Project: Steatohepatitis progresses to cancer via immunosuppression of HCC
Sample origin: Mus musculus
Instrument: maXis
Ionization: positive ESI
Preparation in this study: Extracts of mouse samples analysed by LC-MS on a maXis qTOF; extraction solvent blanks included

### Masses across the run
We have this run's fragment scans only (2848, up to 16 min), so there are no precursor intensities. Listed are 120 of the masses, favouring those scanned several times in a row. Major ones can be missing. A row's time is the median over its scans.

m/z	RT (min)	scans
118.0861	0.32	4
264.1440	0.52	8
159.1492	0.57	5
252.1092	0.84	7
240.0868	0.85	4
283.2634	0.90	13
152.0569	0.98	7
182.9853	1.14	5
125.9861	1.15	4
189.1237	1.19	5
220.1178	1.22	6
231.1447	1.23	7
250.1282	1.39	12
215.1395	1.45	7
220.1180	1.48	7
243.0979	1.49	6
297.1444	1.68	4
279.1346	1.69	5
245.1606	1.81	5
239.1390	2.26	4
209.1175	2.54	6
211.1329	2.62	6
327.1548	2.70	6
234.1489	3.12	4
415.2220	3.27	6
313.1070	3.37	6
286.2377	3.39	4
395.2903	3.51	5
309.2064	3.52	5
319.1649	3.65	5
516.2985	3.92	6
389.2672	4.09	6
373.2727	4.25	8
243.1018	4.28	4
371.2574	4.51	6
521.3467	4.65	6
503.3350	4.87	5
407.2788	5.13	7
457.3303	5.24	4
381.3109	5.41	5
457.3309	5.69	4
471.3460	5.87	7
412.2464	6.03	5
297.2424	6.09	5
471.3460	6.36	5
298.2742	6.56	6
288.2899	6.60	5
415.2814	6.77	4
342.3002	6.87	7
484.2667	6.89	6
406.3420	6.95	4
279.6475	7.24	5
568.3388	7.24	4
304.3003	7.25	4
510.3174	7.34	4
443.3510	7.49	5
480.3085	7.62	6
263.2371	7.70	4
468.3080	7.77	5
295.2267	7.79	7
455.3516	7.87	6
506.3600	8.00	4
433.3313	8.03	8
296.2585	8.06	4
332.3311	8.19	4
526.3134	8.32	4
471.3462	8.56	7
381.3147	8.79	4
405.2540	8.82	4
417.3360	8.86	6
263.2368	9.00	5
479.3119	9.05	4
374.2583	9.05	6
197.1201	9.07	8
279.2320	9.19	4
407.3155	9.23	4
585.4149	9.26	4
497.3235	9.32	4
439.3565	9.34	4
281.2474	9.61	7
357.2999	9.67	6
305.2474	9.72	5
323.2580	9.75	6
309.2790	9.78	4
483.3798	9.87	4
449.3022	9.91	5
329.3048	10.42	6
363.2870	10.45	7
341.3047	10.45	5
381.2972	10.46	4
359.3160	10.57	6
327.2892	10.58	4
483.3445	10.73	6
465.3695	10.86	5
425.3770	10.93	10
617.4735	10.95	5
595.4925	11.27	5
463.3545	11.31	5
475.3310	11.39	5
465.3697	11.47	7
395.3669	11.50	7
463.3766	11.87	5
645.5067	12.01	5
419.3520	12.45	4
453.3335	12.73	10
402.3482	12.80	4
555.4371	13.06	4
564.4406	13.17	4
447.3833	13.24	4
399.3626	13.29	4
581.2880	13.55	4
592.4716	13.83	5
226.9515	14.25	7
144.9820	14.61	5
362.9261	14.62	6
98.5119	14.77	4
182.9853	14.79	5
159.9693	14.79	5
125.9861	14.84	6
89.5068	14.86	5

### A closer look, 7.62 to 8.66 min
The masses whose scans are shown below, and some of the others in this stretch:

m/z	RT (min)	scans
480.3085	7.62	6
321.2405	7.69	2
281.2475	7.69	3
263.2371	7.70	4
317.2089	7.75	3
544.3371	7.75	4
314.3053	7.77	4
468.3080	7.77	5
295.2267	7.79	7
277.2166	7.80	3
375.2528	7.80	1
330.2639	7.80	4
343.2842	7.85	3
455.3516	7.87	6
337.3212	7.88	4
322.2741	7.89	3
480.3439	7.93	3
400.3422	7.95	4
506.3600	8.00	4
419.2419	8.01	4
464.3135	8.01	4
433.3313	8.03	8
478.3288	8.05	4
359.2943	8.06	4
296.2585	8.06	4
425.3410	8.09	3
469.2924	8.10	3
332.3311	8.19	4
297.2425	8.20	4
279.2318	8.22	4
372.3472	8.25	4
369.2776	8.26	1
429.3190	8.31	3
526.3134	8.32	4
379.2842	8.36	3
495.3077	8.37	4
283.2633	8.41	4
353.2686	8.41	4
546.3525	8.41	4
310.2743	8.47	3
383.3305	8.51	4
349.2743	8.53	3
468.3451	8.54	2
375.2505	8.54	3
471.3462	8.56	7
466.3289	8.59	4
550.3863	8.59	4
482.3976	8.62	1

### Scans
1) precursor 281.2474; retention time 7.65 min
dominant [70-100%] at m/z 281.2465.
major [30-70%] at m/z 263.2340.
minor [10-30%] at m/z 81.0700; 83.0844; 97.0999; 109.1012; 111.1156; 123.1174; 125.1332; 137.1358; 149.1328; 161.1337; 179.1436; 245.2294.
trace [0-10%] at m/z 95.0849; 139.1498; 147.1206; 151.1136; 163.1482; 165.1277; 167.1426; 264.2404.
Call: The ion is C18H33O2+. A better scan would help confirm this.

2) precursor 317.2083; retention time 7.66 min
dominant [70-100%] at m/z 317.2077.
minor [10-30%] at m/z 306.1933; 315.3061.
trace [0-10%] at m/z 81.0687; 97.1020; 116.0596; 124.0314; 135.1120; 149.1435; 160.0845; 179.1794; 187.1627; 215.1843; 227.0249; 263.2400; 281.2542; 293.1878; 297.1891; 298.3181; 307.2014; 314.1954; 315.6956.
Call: The ion is C18H30NaO3+. Another ion of the same compound would help confirm this.

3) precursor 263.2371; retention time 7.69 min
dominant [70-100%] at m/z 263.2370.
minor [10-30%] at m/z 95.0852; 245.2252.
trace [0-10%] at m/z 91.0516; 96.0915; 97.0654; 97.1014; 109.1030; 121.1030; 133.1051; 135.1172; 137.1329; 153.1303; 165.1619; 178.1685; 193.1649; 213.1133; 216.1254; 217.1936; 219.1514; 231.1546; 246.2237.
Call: The ion is C18H31O+.

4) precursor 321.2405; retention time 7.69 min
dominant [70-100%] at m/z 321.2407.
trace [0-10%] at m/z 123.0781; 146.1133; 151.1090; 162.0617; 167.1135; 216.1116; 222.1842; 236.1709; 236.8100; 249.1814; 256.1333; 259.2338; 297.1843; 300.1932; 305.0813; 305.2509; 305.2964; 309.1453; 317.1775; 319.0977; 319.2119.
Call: Best ion formula, uncertain: C20H33O3+. A better scan would help confirm this.

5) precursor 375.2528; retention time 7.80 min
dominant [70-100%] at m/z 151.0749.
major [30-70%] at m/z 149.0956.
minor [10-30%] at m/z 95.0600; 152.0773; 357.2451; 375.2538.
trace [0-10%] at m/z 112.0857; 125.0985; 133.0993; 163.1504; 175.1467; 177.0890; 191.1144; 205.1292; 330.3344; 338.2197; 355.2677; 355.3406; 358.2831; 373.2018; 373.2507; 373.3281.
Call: The ion is C23H35O4+. (p = 0.97).
Peaks: 149.0956 = C10H13O+ | 151.0749 = C9H11O2+ | 375.2538 = precursor

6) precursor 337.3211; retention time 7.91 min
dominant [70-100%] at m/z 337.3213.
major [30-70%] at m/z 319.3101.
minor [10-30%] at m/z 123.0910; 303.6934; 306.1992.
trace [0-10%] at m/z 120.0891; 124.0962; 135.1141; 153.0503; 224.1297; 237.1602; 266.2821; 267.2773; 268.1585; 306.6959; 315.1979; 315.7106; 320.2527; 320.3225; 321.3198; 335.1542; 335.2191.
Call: The ion is C21H41N2O+. (p = 0.94).
Peaks: 123.0910 = C7H11N2+ | 319.3101 = C21H39N2+ loss of H2O | 337.3213 = precursor

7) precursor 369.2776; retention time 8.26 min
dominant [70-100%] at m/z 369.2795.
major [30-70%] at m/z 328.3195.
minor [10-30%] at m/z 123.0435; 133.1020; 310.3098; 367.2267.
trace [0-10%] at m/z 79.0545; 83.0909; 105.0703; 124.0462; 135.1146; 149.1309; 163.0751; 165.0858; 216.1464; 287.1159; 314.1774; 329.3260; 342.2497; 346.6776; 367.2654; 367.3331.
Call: Low-mass fragments fit 105.0703 C8H9+, 79.0545 C6H7+.

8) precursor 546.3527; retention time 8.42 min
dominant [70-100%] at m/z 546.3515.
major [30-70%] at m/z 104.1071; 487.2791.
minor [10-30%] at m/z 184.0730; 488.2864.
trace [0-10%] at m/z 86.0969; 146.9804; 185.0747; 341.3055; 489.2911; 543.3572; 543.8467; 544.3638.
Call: C26H54NO7P, [M+Na]+: LPC 18:0 or an isomer (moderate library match). Compound class: lysophosphatidylcholine.
Peaks: 86.0969 = C5H12N+ | 104.1071 = C5H14NO+ | 341.3055 = C21H41O3+ | 487.2791 = C23H45NaO7P+ loss of C3H9N | 546.3515 = precursor

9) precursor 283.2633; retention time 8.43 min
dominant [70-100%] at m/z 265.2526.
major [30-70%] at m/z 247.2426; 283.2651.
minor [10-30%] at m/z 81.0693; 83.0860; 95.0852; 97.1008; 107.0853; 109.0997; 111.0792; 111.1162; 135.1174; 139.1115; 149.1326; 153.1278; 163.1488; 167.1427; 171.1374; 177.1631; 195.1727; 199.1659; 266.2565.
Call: The ion is C18H35O2+. (p = 1.00).
Peaks: 81.0693 = C6H9+ | 83.0860 = C6H11+ | 95.0852 = C7H11+ | 97.1008 = C7H13+ | 107.0853 = C8H11+ | 111.1162 = C8H15+ | 135.1174 = C10H15+ | 139.1115 = C9H15O+ | 149.1326 = C11H17+ | 153.1278 = C10H17O+ | 167.1427 = C11H19O+ | 171.1374 = C10H19O2+ | 247.2426 = C18H31+ loss of 2 H2O | 265.2526 = C18H33O+ loss of H2O | 283.2651 = precursor

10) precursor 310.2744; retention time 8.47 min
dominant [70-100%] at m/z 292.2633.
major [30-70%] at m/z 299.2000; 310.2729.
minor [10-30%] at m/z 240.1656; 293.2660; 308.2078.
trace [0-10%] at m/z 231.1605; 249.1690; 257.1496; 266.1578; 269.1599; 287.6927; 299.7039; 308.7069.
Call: The ion is C19H36NO2+. (p = 0.94).
Peaks: 292.2633 = C19H34NO+ loss of H2O | 310.2729 = precursor

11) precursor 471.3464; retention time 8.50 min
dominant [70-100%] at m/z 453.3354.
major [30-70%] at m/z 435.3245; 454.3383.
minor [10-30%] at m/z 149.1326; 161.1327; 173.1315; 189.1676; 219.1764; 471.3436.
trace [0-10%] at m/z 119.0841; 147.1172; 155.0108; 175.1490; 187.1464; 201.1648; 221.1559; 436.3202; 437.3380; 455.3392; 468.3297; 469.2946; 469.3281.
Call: The ion is C30H47O4+. (p = 1.00).
Peaks: 147.1172 = C11H15+ | 149.1326 = C11H17+ | 161.1327 = C12H17+ | 173.1315 = C13H17+ | 435.3245 = C30H43O2+ loss of 2 H2O | 453.3354 = C30H45O3+ loss of H2O | 471.3436 = precursor

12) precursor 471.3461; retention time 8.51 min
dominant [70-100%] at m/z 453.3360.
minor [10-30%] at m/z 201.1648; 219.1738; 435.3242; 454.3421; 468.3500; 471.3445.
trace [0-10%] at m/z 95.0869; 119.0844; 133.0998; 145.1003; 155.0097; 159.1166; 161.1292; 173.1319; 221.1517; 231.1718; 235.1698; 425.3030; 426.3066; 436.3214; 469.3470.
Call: The ion is C30H47O4+. (p = 1.00).
Peaks: 145.1003 = C11H13+ | 159.1166 = C12H15+ | 173.1319 = C13H17+ | 219.1738 = C15H23O+ | 235.1698 = C15H23O2+ | 425.3030 = C28H41O3+ loss of C2H6O | 435.3242 = C30H43O2+ loss of 2 H2O | 453.3360 = C30H45O3+ loss of H2O | 471.3445 = precursor

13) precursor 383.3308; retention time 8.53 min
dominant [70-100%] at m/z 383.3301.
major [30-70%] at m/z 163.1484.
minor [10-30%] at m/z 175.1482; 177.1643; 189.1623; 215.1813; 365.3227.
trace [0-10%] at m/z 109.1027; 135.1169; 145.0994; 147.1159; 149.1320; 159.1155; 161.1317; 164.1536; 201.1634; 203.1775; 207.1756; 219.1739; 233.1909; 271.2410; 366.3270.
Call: The ion is C27H43O+. (p = 1.00).
Peaks: 135.1169 = C10H15+ | 147.1159 = C11H15+ | 149.1320 = C11H17+ | 161.1317 = C12H17+ | 163.1484 = C12H19+ | 175.1482 = C13H19+ | 177.1643 = C13H21+ | 201.1634 = C15H21+ | 219.1739 = C15H23O+ | 233.1909 = C16H25O+ | 271.2410 = C20H31+ | 383.3301 = precursor

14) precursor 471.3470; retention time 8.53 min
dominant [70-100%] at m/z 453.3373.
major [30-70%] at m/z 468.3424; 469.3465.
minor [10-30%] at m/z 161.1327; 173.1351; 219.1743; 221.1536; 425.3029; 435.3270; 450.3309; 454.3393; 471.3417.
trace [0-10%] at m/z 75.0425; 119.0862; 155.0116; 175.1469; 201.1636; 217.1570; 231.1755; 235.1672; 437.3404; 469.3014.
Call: The ion is C30H47O4+. (p = 1.00).
Peaks: 119.0862 = C9H11+ | 161.1327 = C12H17+ | 201.1636 = C15H21+ | 219.1743 = C15H23O+ | 221.1536 = C14H21O2+ | 425.3029 = C28H41O3+ loss of C2H6O | 435.3270 = C30H43O2+ loss of 2 H2O | 453.3373 = C30H45O3+ loss of H2O | 471.3417 = precursor

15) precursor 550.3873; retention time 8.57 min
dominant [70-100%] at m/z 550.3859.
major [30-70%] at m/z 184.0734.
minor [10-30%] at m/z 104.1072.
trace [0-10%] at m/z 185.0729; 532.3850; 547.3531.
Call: Level 3: LPC 20:1 | C28H56NO7P | [M+H]+.
Peaks: 104.1072 = C5H14NO+ | 184.0734 = C5H15NO4P+ | 550.3859 = precursor

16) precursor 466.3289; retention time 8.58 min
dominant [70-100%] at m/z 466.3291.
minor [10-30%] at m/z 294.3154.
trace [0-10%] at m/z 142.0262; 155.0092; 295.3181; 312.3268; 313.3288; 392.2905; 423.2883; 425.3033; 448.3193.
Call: Ion C23H49NO6P+, likely [M+H]+ of C23H48NO6P; structure open. (p = 0.96). Class: Glycerophospholipids.
Peaks: 142.0262 = C2H9NO4P+ | 294.3154 = C20H40N+ | 312.3268 = C20H42NO+ | 392.2905 = C20H43NO4P+ loss of C3H6O2 | 423.2883 = C21H44O6P+ loss of C2H5N | 425.3033 = C21H46O6P+ loss of C2H3N | 448.3193 = C23H47NO5P+ loss of H2O | 466.3291 = precursor
Candidates for C23H48NO6P [M+H]+, with the chance of each: 9% CCCCCCCCC=CCCCCCCCCNCCOP(=O)(O)OCC(O)CO (in silico) | 91% something else

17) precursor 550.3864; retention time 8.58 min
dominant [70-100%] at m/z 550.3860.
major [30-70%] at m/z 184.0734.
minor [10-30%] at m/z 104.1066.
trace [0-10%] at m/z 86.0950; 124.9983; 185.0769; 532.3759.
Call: [M+H]+ of LPC 20:1, C28H56NO7P (rule-based lipid annotation).
Peaks: 104.1066 = C5H14NO+ | 184.0734 = C5H15NO4P+ | 532.3759 = C28H55NO6P+ loss of H2O | 550.3860 = precursor

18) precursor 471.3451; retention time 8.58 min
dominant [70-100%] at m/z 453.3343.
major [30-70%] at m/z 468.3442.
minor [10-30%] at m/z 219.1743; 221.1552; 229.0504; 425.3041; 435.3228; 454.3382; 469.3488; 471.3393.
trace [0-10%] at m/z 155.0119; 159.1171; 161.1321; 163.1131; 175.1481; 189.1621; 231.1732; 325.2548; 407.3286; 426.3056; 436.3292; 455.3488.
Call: The ion is C30H47O4+. A better scan would help confirm this. (p = 0.98).
Peaks: 159.1171 = C12H15+ | 161.1321 = C12H17+ | 175.1481 = C13H19+ | 219.1743 = C15H23O+ | 231.1732 = C16H23O+ | 425.3041 = C28H41O3+ loss of C2H6O | 453.3343 = C30H45O3+ loss of H2O

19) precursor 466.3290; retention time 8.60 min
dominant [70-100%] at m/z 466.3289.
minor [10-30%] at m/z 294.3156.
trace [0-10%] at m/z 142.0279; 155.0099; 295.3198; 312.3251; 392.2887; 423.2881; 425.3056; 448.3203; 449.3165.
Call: Ion C23H49NO6P+, likely [M+H]+ of C23H48NO6P; structure open. (p = 0.96). Class: Glycerophospholipids.
Peaks: 155.0099 = C3H8O5P+ | 294.3156 = C20H40N+ | 312.3251 = C20H42NO+ | 423.2881 = C21H44O6P+ loss of C2H5N | 448.3203 = C23H47NO5P+ loss of H2O | 466.3289 = precursor
Candidates for C23H48NO6P [M+H]+, with the chance of each: 9% CCCCCCCCC=CCCCCCCCCNCCOP(=O)(O)OCC(O)CO (in silico) | 91% something else

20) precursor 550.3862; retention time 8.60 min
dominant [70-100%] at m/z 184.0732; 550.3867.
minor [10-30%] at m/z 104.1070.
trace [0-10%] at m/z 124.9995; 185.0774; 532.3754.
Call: Fragments are those of a lysophosphatidylcholine. Mass fits LPC 20:1, C28H56NO7P, as [M+H]+.
Peaks: 104.1070 = C5H14NO+ | 124.9995 = C2H6O4P+ | 184.0732 = C5H15NO4P+ | 532.3754 = C28H55NO6P+ loss of H2O | 550.3867 = precursor

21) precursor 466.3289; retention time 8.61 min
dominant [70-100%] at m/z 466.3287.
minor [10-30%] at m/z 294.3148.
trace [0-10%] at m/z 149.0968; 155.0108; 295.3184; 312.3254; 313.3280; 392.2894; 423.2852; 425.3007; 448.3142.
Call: Ion C23H49NO6P+, likely [M+H]+ of C23H48NO6P; structure open. (p = 0.96). Class: Glycerophospholipids.
Peaks: 149.0968 = C10H13O+ | 155.0108 = C3H8O5P+ | 294.3148 = C20H40N+ | 312.3254 = C20H42NO+ | 423.2852 = C21H44O6P+ loss of C2H5N | 425.3007 = C21H46O6P+ loss of C2H3N | 466.3287 = precursor
Candidates for C23H48NO6P [M+H]+, with the chance of each: 9% CCCCCCCCC=CCCCCCCCCNCCOP(=O)(O)OCC(O)CO (in silico) | 91% something else

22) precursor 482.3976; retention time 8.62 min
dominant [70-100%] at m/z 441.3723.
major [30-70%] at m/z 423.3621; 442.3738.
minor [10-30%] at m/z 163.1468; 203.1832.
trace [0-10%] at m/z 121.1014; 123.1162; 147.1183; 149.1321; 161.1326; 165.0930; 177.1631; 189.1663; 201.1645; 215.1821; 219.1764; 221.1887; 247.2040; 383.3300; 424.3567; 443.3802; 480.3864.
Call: Low-mass fragments fit 161.1326 C12H17+, 149.1321 C11H17+, 123.1162 C9H15+, 121.1014 C9H13+.

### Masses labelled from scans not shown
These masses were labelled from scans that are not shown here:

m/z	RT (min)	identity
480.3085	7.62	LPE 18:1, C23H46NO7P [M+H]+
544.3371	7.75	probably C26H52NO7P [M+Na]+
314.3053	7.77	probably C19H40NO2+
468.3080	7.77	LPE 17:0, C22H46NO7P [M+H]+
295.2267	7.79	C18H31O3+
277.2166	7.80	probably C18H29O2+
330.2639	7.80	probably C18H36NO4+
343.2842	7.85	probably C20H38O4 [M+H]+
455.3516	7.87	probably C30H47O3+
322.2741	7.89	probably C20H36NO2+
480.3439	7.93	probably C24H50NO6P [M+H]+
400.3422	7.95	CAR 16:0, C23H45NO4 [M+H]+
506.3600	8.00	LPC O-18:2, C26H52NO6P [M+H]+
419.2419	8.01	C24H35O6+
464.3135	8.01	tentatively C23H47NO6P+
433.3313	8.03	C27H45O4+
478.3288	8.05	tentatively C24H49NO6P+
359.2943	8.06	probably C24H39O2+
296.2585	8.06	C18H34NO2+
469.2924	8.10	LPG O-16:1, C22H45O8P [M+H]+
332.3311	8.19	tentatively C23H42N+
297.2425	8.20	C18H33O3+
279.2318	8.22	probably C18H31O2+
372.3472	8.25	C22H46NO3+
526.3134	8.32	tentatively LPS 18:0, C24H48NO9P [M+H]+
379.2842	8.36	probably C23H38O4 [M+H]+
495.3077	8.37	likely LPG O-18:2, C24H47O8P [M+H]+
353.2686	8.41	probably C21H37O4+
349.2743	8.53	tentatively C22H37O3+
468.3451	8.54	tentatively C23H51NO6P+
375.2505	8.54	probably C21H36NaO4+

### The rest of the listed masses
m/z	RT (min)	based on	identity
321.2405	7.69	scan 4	tentatively C20H33O3+
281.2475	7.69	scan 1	probably C18H33O2+
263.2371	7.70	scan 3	probably C18H31O+
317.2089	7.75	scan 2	probably C18H30NaO3+
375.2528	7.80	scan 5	C23H35O4+
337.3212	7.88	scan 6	C21H41N2O+
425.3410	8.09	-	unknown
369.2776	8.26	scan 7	unknown
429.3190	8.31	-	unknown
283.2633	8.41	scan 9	C18H35O2+
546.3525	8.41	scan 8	tentatively LPC 18:0 or an isomer, C26H54NO7P [M+Na]+
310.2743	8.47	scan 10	C19H36NO2+
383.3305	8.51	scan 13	C27H43O+
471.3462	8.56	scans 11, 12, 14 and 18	C30H47O4+
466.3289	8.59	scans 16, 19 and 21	probably C23H48NO6P [M+H]+
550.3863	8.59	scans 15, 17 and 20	LPC 20:1, C28H56NO7P [M+H]+
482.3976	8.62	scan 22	unknown